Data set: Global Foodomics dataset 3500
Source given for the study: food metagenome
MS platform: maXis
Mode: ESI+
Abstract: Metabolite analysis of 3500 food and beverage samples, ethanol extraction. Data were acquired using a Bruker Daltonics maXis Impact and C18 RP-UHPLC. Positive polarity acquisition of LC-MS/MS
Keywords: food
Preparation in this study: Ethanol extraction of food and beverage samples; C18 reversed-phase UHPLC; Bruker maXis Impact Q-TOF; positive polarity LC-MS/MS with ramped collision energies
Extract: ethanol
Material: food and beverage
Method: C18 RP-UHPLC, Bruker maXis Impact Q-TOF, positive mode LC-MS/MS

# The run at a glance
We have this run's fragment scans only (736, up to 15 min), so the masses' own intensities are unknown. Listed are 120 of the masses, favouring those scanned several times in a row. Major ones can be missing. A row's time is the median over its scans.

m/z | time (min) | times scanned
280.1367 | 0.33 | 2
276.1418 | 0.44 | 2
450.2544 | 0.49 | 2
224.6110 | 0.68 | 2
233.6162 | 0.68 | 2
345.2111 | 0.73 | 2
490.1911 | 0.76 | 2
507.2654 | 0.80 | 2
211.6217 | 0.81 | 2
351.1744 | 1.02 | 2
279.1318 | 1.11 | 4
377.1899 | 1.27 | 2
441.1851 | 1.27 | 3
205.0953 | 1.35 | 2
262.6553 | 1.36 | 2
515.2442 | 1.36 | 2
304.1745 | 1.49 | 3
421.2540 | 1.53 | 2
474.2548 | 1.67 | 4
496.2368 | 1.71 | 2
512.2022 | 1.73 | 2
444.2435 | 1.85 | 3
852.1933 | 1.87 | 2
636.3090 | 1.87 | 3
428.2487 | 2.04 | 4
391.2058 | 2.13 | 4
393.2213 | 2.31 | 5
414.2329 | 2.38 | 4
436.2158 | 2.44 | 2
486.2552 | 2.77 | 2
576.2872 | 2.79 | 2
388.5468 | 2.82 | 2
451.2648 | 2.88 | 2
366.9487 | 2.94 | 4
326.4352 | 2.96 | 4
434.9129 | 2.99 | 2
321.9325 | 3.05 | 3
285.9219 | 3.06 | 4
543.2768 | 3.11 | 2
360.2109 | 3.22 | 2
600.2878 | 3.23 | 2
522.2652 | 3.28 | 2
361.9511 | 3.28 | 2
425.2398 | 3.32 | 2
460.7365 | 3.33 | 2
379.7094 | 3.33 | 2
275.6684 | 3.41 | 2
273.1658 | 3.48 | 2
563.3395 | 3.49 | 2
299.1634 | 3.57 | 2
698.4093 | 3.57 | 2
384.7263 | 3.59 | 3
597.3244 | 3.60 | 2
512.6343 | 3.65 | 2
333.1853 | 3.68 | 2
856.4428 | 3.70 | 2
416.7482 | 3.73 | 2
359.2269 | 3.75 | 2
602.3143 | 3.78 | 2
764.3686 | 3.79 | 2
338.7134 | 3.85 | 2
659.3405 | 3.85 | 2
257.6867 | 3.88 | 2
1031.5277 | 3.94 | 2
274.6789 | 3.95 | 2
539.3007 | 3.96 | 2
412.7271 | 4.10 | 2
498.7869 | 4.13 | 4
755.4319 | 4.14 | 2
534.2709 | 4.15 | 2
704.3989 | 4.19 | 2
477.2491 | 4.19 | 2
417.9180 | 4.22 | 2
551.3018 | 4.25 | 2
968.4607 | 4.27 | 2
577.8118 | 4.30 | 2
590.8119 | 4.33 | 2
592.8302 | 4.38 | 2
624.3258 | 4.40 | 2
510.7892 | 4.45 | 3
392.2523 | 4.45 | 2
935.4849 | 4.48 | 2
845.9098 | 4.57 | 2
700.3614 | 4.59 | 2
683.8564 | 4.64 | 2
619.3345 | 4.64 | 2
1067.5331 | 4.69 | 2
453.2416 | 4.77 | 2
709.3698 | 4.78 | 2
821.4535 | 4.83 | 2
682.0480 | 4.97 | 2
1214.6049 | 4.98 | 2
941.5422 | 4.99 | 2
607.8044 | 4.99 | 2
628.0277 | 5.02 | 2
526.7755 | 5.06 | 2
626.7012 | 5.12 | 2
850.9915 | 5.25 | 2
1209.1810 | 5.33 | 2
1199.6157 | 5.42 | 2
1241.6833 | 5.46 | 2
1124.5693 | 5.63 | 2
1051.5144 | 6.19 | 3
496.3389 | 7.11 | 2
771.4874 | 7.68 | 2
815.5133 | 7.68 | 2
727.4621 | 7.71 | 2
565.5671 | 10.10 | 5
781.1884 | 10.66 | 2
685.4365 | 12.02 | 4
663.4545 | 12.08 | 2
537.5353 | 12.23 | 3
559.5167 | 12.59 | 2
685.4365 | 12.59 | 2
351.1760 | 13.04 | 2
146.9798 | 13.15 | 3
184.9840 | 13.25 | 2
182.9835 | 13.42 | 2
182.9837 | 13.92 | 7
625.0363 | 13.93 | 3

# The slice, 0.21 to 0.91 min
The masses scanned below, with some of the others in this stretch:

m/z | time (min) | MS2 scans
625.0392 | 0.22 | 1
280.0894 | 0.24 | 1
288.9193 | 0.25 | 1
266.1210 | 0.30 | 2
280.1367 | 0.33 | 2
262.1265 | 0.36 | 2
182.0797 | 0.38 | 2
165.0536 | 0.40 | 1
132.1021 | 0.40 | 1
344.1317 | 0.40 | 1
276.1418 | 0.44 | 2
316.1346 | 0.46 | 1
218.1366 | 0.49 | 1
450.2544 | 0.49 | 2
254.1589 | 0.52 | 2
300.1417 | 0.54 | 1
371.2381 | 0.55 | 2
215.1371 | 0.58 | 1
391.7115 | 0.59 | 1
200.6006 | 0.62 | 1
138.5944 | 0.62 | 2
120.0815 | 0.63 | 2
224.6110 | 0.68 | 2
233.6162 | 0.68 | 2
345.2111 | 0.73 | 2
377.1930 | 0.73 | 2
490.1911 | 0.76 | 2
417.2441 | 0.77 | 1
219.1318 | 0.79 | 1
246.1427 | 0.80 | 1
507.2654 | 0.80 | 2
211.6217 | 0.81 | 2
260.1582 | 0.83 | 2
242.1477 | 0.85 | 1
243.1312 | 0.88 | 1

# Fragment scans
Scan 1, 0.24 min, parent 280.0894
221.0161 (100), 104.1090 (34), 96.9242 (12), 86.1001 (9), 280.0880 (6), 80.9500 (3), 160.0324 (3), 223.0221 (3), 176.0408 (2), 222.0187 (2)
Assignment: Ion formula C8H20NNaO6P+; adduct and structure open. A better scan would help confirm this. Much of the strong signal is not assigned to this ion.

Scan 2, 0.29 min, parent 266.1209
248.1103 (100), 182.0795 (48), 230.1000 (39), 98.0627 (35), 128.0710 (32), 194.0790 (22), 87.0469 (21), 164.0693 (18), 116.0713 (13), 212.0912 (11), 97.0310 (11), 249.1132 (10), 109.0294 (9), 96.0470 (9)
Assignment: C10H20NO7+; most likely C10H19NO7 as [M+H]+. No structure assigned. Class: Carboxylic acids and derivatives.
Peak assignments: 230.1000 C10H16NO5+ loss of 2 H2O; 212.0912 C10H14NO4+ loss of 3 H2O; 164.0693 C9H10NO2+; 128.0710 C6H10NO2+; 116.0713 C5H10NO2+; 109.0294 C6H5O2+
Chance of each structure for C10H19NO7 [M+H]+: 1-[(3-carboxypropyl)amino]-1-deoxy-fructofuranose, O=C(O)CCCNCC1(O)OC(CO)C(O)C1O, p=30%; O=C(O)CCCNCC1(O)OCC(O)C(O)C1O, p=9%; O=C(O)CCCNC1C(O)OC(CO)C(O)C1O, p=6%; O=C(O)CCCNCC(=O)C(O)C(O)C(O)CO, p=4%; O=C(O)CCCNCC1OC(O)(CO)C(O)C1O, p=3%; none of these, p=48%

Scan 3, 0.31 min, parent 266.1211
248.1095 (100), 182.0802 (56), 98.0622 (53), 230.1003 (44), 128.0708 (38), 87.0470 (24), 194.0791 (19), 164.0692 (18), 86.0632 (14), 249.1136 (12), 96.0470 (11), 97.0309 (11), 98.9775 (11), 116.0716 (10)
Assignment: Tentative composition C10H20NO7+. A better scan would help confirm this.

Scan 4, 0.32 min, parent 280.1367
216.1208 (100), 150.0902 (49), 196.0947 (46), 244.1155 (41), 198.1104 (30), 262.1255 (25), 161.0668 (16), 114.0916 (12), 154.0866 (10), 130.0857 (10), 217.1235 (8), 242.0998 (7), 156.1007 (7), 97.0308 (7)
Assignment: C11H22NO7+; most likely C11H21NO7 as [M+H]+. No structure assigned. Class: Carboxylic acids and derivatives.
Peak assignments: 244.1155 C11H18NO5+ loss of 2 H2O; 156.1007 C8H14NO2+; 154.0866 C8H12NO2+; 150.0902 C9H12NO+; 130.0857 C6H12NO2+; 114.0916 C6H12NO+
Chance of each structure for C11H21NO7 [M+H]+: CC(C)C(NCC(=O)C(O)C(O)C(O)CO)C(=O)O, p=22%; N-(1-Deoxy-1-fructosyl)valine, CC(C)C(NCC1(O)OC(CO)C(O)C1O)C(=O)O, p=20%; N-(1-deoxy-fructopyranos-1-yl)-valine betaine, CC(C)C(NCC1(O)OCC(O)C(O)C1O)C(=O)O, p=19%; CC(C)C(NC(C=O)C(O)C(O)C(O)CO)C(=O)O, p=8%; none of these, p=31%

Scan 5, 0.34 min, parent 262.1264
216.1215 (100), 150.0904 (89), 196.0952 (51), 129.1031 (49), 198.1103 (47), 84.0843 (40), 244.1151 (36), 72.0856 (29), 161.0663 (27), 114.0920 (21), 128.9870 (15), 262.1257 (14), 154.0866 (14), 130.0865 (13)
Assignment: Appears at about the same time as scan 4, and together they fit one molecule, C11H21NO7, as [M+H]+ there and [M+H-H2O]+ here. That would make the ion C11H20NO6+.
Peak assignments: 216.1215 C10H18NO4+ loss of CH2O2; 154.0866 C8H12NO2+; 150.0904 C9H12NO+; 130.0865 C6H12NO2+; 114.0920 C6H12NO+

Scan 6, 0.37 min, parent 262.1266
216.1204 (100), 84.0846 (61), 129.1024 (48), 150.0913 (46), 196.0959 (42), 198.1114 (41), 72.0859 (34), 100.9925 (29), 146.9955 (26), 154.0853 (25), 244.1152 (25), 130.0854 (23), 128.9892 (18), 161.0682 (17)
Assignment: Elutes with scan 4, and the two masses fit one molecule, C11H21NO7, as [M+H]+ there and [M+H-H2O]+ here. That would make the ion C11H20NO6+.

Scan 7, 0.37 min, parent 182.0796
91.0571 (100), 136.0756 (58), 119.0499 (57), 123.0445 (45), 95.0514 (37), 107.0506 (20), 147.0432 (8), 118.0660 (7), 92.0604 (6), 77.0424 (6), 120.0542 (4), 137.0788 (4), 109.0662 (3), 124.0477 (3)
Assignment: Tyrosine, C9H11NO3, [M+H]+, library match (level 2). SMILES NC(Cc1ccc(O)cc1)C(=O)O. Belongs to Organic acids and derivatives / Carboxylic acids and derivatives.
Peak assignments: 147.0432 C9H7O2+ loss of H2O + NH3; 136.0756 C8H10NO+ tyrosine immonium; 123.0445 C7H7O2+ loss of C2H5NO; 119.0499 C8H7O+ loss of CH5NO2; 118.0660 C8H8N+ loss of CH2O2 + H2O; 109.0662 C7H9O+ from *Cc1ccc(O)cc1; 107.0506 C7H7O+ hydroxybenzyl

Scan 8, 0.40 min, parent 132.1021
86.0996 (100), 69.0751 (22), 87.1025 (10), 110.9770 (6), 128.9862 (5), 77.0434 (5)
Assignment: Tentative composition C6H14NO2+. A better scan would help confirm this.

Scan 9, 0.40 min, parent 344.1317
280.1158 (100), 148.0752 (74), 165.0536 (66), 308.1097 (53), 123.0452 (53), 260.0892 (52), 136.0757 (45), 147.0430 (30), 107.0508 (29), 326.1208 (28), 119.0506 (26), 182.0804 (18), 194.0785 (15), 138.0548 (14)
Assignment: [M+H]+ of C15H21NO8; probably N-Fructosyl tyrosine, O=C(O)C(Cc1ccc(O)cc1)NCC1(O)OC(CO)C(O)C1O or a near isomer. Class: Carboxylic acids and derivatives.
Peak assignments: 326.1208 C15H20NO7+ loss of H2O; 182.0804 C9H12NO3+; 165.0536 C9H9O3+; 148.0752 C9H10NO+; 147.0430 C9H7O2+; 138.0548 C7H8NO2+; 136.0757 C8H10NO+; 123.0452 C7H7O2+; 119.0506 C8H7O+; 107.0508 C7H7O+
Chance of each structure for C15H21NO8 [M+H]+: N-(1-deoxy-fructopyranos-1-yl)-tyrosine betaine, O=C(O)C(Cc1ccc(O)cc1)NCC1(O)OCC(O)C(O)C1O, p=16%; N-Fructosyl tyrosine, O=C(O)C(Cc1ccc(O)cc1)NCC1(O)OC(CO)C(O)C1O, p=16%; O=C(O)C(Cc1ccc(O)cc1)NCC(=O)C(O)C(O)C(O)CO, p=4%; none of these, p=64%

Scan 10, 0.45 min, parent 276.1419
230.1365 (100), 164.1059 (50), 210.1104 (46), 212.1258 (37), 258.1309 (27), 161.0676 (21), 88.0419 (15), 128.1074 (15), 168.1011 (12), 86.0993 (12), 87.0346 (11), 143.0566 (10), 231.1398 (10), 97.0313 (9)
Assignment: Ion formula C12H22NO6+; adduct and structure open. Class: Carboxylic acids and derivatives.
Peak assignments: 230.1365 C11H20NO4+ loss of CH2O2; 168.1011 C9H14NO2+; 164.1059 C10H14NO+; 128.1074 C7H14NO+
Chance of each structure for C12H23NO7 [M+H-H2O]+: CC(C)CC(NCC(=O)C(O)C(O)C(O)CO)C(=O)O, p=18%; CC(C)CC(NC(C=O)C(O)C(O)C(O)CO)C(=O)O, p=16%; none of these, p=66%

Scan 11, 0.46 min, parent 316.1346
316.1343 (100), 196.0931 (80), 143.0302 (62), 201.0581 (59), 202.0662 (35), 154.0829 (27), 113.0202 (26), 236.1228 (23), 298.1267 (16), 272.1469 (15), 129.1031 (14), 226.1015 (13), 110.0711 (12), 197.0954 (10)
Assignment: C12H23NNaO7+; most likely C12H23NO7 as [M+Na]+. No structure assigned. A better scan would help confirm this.
Peak assignments: 316.1343 C12H23NNaO7+ precursor; 298.1267 C12H21NNaO6+ loss of H2O; 272.1469 C11H23NNaO5+ loss of CO2; 196.0931 C8H15NNaO3+; 154.0829 C6H13NNaO2+; 143.0302 C4H8NaO4+; 113.0202 C3H6NaO3+
Chance of each structure for C12H23NO7 [M+Na]+: CC(C)CC(NC(C=O)C(O)C(O)C(O)CO)C(=O)O, p=12%; CCC(C)C(NC(C=O)C(O)C(O)C(O)CO)C(=O)O (in silico), p=9%; CC(C)CC(NC1OC(CO)C(O)C(O)C1O)C(=O)O, p=3%; none of these, p=76%

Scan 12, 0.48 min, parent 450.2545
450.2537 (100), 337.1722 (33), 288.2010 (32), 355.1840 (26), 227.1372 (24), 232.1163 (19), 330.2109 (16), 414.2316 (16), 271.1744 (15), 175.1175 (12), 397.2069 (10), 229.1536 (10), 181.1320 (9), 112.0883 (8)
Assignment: Tentative composition C18H36N5O8+.
Peak assignments: 450.2537 C18H36N5O8+ precursor; 414.2316 C18H32N5O6+ loss of 2 H2O; 397.2069 C18H29N4O6+ loss of 2 H2O + NH3; 337.1722 C12H25N4O7+; 330.2109 C14H28N5O4+; 288.2010 C12H26N5O3+; 271.1744 C12H23N4O3+; 232.1163 C10H18NO5+; 229.1536 C11H21N2O3+; 175.1175 C6H15N4O2+

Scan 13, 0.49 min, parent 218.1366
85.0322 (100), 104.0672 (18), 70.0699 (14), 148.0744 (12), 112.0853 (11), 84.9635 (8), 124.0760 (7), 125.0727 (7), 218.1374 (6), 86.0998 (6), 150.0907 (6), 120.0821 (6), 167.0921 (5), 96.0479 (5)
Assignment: Tentative composition C10H20NO4+. Much of the strong signal is not assigned to this ion.

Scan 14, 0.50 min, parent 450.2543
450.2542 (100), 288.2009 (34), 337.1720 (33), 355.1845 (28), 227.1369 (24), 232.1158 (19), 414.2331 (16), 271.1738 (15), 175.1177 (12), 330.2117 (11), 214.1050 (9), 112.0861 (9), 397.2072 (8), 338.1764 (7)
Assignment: Tentative composition C18H36N5O8+.
Peak assignments: 450.2542 C18H36N5O8+ precursor; 414.2331 C18H32N5O6+ loss of 2 H2O; 397.2072 C18H29N4O6+ loss of 2 H2O + NH3; 337.1720 C12H25N4O7+; 330.2117 C14H28N5O4+; 288.2009 C12H26N5O3+; 271.1738 C12H23N4O3+; 232.1158 C10H18NO5+; 214.1050 C5H16N3O6+; 175.1177 C6H15N4O2+; 112.0861 C5H10N3+

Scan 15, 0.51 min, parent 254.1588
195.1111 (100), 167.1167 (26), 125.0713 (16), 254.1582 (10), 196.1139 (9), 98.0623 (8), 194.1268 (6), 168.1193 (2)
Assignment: [M+H]+ of C11H19N5O2; a weak lead is Verpacamide A, NC(N)=NCCCC1NC(=O)C2CCCN2C1=O or something close to it. Class: Carboxylic acids and derivatives.
Peak assignments: 194.1268 C10H16N3O+ loss of CH4N2O; 125.0713 C6H9N2O+

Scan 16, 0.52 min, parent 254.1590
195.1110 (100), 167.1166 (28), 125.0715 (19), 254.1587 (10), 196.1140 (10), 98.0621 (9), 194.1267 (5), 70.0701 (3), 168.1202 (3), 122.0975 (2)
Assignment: [M+H]+ of C11H19N5O2; a weak lead is Verpacamide A, NC(N)=NCCCC1NC(=O)C2CCCN2C1=O or something close to it. Class: Carboxylic acids and derivatives.
Peak assignments: 254.1587 C11H20N5O2+ precursor; 125.0715 C6H9N2O+; 98.0621 C5H8NO+

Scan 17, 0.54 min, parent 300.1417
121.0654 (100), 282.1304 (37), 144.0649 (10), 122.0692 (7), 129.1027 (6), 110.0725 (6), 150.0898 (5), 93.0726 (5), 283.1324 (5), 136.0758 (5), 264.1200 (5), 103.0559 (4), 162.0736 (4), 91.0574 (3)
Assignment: Unassigned.

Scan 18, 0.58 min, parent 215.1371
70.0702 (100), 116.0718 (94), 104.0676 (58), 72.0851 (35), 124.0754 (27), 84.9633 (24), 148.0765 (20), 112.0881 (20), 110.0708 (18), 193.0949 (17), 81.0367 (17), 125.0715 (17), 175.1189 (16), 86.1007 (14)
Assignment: Ion formula C10H19N2O3+; adduct and structure open. A better scan would help confirm this. Much of the strong signal is not assigned to this ion.

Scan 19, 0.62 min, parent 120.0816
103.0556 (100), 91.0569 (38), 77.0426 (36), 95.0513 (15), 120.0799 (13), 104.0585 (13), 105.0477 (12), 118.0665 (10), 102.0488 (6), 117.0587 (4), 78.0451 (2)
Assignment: Ion formula C8H10N+; adduct and structure open. A better scan would help confirm this.

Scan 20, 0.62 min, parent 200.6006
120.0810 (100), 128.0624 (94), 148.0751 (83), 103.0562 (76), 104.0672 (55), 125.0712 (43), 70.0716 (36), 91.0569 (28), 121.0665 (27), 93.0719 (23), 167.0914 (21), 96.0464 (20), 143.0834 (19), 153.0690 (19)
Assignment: Unknown.

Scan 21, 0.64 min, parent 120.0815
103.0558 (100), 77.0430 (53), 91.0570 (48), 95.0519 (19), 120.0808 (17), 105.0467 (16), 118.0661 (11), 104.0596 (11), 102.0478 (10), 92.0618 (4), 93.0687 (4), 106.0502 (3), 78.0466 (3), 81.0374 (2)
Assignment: Ion formula C8H10N+; adduct and structure open. A better scan would help confirm this. Much of the strong signal is not assigned to this ion.

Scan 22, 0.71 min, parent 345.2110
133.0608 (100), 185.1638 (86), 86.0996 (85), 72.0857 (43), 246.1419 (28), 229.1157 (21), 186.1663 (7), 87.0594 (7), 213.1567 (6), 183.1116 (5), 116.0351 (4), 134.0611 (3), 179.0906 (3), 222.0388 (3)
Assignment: C15H29N4O5+; most likely C15H28N4O5 as [M+H]+. No structure assigned. A better scan would help confirm this.
Peak assignments: 185.1638 C10H21N2O+; 183.1116 C9H15N2O2+; 133.0608 C4H9N2O3+
Chance of each structure for C15H28N4O5 [M+H]+: Gln-Val-Val, CC(C)C(NC(=O)C(NC(=O)C(N)CCC(N)=O)C(C)C)C(=O)O, p=32%; none of these, p=68%

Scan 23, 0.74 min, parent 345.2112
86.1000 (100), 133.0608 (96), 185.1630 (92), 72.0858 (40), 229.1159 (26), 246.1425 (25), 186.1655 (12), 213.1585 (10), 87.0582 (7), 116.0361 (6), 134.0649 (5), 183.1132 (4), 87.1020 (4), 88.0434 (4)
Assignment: C15H29N4O5+; most likely C15H28N4O5 as [M+H]+. No structure assigned. A better scan would help confirm this.
Peak assignments: 246.1425 C10H20N3O4+ loss of C5H9NO; 213.1585 C11H21N2O2+; 185.1630 C10H21N2O+; 183.1132 C9H15N2O2+; 133.0608 C4H9N2O3+; 116.0361 C4H6NO3+
Chance of each structure for C15H28N4O5 [M+H]+: Gln-Val-Val, CC(C)C(NC(=O)C(NC(=O)C(N)CCC(N)=O)C(C)C)C(=O)O, p=32%; none of these, p=68%

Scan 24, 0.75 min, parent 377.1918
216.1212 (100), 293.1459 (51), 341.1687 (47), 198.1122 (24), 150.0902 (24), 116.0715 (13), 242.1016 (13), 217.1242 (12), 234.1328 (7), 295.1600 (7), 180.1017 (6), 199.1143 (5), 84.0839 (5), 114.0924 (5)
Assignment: C16H29N2O8+; most likely C16H28N2O8 as [M+H]+. No structure assigned. Class: Carboxylic acids and derivatives.
Peak assignments: 341.1687 C16H25N2O6+ loss of 2 H2O; 242.1016 C11H16NO5+; 234.1328 C10H20NO5+; 216.1212 C10H18NO4+; 198.1122 C10H16NO3+; 180.1017 C10H14NO2+; 150.0902 C9H12NO+; 116.0715 C5H10NO2+; 114.0924 C6H12NO+
Chance of each structure for C16H28N2O8 [M+H]+: CC(C)C(NCC(=O)C(O)C(O)C(O)CO)C(=O)N1CCCC1C(=O)O (in silico), p=14%; none of these, p=86%

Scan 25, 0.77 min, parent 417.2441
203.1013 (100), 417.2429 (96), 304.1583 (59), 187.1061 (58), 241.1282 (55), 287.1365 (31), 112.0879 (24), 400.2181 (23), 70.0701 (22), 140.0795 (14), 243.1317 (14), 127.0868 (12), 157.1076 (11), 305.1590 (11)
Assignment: C17H33N6O6+; most likely C17H32N6O6 as [M+H]+. No structure assigned.
Peak assignments: 417.2429 C17H33N6O6+ precursor; 400.2181 C17H30N5O6+ loss of NH3; 157.1076 C6H13N4O+; 127.0868 C6H11N2O+; 112.0879 C5H10N3+

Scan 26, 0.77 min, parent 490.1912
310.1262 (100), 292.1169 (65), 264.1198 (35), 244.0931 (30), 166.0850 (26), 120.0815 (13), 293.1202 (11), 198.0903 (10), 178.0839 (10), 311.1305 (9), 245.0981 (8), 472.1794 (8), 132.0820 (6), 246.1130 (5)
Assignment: C21H32NO12+; most likely C21H31NO12 as [M+H]+. No structure assigned. Class: Carboxylic acids and derivatives.
Peak assignments: 472.1794 C21H30NO11+ loss of H2O; 292.1169 C15H18NO5+; 246.1130 C14H16NO3+; 198.0903 C13H12NO+; 166.0850 C9H12NO2+; 132.0820 C9H10N+; 120.0815 C8H10N+
Chance of each structure for C21H31NO12 [M+H]+: O=C(O)C(Cc1ccccc1)NCC1(O)OCC(O)C(OC2OC(CO)C(O)C(O)C2O)C1O, p=24%; O=C(O)C(Cc1ccccc1)NCC1(O)OC(CO)C(OC2OC(CO)C(O)C(O)C2O)C1O (in silico), p=6%; none of these, p=70%

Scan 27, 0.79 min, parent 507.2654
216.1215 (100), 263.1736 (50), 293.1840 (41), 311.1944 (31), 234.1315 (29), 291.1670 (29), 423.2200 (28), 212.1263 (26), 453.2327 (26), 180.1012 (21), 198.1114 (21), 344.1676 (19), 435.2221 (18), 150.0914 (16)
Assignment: C21H39N4O10+; most likely C21H38N4O10 as [M+H]+. No structure assigned. Class: Carboxylic acids and derivatives.
Peak assignments: 453.2327 C21H33N4O7+ loss of 3 H2O; 291.1670 C11H23N4O5+; 234.1315 C10H20NO5+; 180.1012 C10H14NO2+; 150.0914 C9H12NO+
Chance of each structure for C21H38N4O10 [M+H]+: CC(C)CC(NC(=O)C(NCC(=O)C(O)C(O)C(O)CO)C(C)C)C(=O)NC(CC(N)=O)C(=O)O (in silico), p=11%; CCC(C)C(NC(=O)C(NCC(=O)C(O)C(O)C(O)CO)C(C)C)C(=O)NC(CC(N)=O)C(=O)O (in silico), p=5%; none of these, p=84%

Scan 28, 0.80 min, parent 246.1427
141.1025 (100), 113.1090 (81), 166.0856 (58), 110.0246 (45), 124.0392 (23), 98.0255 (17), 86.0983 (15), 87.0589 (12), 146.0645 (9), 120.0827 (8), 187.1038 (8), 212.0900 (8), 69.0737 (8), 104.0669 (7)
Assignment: [M+H]+ of C10H19N3O4; a weak lead is Asn-Leu, CC(C)CC(NC(=O)C(N)CC(N)=O)C(=O)O or something close to it. Class: Carboxylic acids and derivatives.
Peak assignments: 166.0856 C9H12NO2+; 141.1025 C7H13N2O+; 124.0392 C6H6NO2+; 120.0827 C8H10N+; 113.1090 C6H13N2+; 110.0246 C5H4NO2+; 98.0255 C4H4NO2+; 86.0983 C5H12N+

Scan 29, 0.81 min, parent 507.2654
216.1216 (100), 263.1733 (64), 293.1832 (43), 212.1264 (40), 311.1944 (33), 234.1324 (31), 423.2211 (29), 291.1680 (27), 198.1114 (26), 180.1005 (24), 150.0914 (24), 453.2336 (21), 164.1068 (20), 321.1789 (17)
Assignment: C21H39N4O10+; most likely C21H38N4O10 as [M+H]+. No structure assigned. Class: Carboxylic acids and derivatives.
Peak assignments: 453.2336 C21H33N4O7+ loss of 3 H2O; 321.1789 C12H25N4O6+; 291.1680 C11H23N4O5+; 234.1324 C10H20NO5+; 164.1068 C10H14NO+; 150.0914 C9H12NO+
Chance of each structure for C21H38N4O10 [M+H]+: CC(C)CC(NC(=O)C(NCC(=O)C(O)C(O)C(O)CO)C(C)C)C(=O)NC(CC(N)=O)C(=O)O (in silico), p=11%; CCC(C)C(NC(=O)C(NCC(=O)C(O)C(O)C(O)CO)C(C)C)C(=O)NC(CC(N)=O)C(=O)O (in silico), p=5%; none of these, p=84%

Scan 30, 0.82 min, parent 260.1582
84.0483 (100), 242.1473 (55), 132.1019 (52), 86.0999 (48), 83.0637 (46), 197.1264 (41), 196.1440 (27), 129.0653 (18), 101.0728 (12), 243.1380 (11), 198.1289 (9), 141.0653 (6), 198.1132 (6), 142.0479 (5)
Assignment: Ion formula C11H22N3O4+; adduct and structure open. A better scan would help confirm this. Much of the strong signal is not assigned to this ion.

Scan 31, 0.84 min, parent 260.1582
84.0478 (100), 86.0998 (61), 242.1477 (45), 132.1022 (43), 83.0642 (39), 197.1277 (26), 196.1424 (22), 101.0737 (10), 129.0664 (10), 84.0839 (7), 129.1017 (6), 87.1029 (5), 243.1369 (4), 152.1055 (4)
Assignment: Ion formula C11H22N3O4+; adduct and structure open. Much of the strong signal is not assigned to this ion.

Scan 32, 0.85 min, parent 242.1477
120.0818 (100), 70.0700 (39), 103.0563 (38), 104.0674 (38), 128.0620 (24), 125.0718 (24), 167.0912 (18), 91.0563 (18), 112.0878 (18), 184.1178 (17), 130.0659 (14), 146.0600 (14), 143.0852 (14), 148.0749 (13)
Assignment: Ion formula C11H20N3O3+; adduct and structure open. This ion alone may not settle the call.
Peak assignments: 148.0749 C9H10NO+; 146.0600 C9H8NO+; 130.0659 C9H8N+; 125.0718 C6H9N2O+; 120.0818 C8H10N+; 112.0878 C5H10N3+; 103.0563 C8H7+

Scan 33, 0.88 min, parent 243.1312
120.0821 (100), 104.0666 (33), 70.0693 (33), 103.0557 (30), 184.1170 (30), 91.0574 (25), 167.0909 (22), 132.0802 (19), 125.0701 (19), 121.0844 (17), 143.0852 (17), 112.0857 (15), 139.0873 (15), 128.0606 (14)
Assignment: Tentative composition C11H19N2O4+. This ion alone may not settle the call.
Peak assignments: 139.0873 C7H11N2O+; 132.0802 C9H10N+; 125.0701 C6H9N2O+; 120.0821 C8H10N+; 103.0557 C8H7+

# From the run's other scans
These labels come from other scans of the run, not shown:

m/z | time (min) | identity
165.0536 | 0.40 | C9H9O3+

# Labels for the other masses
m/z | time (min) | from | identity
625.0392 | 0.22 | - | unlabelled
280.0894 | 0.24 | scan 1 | probably C8H20NNaO6P+ (the spectrum may be mixed)
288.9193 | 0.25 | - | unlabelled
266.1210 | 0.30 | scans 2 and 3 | probably C10H19NO7 [M+H]+
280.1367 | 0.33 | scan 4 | probably C11H21NO7 [M+H]+
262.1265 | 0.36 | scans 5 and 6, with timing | probably [M+H-H2O]+ of the molecule that gives 280.1367 (C11H21NO7)
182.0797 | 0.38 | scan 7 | putatively Tyrosine, C9H11NO3 [M+H]+
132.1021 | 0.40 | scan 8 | tentatively C6H14NO2+
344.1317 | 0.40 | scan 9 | likely N-Fructosyl tyrosine or an isomer, C15H21NO8 [M+H]+
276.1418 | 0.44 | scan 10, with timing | C12H22NO6+, though it may just be [M+Na]+ of the molecule that gives 254.1589 (tentatively Verpacamide A or an isomer)
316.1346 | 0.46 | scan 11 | probably C12H23NO7 [M+Na]+
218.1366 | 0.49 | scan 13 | tentatively C10H20NO4+ (the spectrum may be mixed)
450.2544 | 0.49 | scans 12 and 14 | tentatively C18H36N5O8+
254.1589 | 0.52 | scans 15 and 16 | tentatively Verpacamide A or an isomer, C11H19N5O2 [M+H]+
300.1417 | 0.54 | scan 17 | unlabelled
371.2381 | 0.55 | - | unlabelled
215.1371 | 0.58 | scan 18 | probably C10H19N2O3+ (the spectrum may be mixed)
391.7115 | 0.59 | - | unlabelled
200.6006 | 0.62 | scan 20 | unlabelled
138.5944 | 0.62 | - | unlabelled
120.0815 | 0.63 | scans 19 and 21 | probably C8H10N+
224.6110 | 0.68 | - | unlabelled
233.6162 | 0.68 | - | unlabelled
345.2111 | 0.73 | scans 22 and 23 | probably C15H28N4O5 [M+H]+
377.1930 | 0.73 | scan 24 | probably C16H28N2O8 [M+H]+
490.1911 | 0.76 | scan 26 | probably C21H31NO12 [M+H]+
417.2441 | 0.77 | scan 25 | probably C17H32N6O6 [M+H]+
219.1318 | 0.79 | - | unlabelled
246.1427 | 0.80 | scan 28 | tentatively Asn-Leu or an isomer, C10H19N3O4 [M+H]+
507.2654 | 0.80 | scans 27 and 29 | probably C21H38N4O10 [M+H]+
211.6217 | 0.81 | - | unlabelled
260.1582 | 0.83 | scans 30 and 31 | probably C11H22N3O4+ (the spectrum may be mixed)
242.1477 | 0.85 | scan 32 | probably C11H20N3O3+
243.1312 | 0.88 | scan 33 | tentatively C11H19N2O4+

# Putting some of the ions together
- At 0.33 min, 2 masses probably come from one molecule, C11H21NO7: 280.1367 [M+H]+ and 262.1265 [M+H-H2O]+.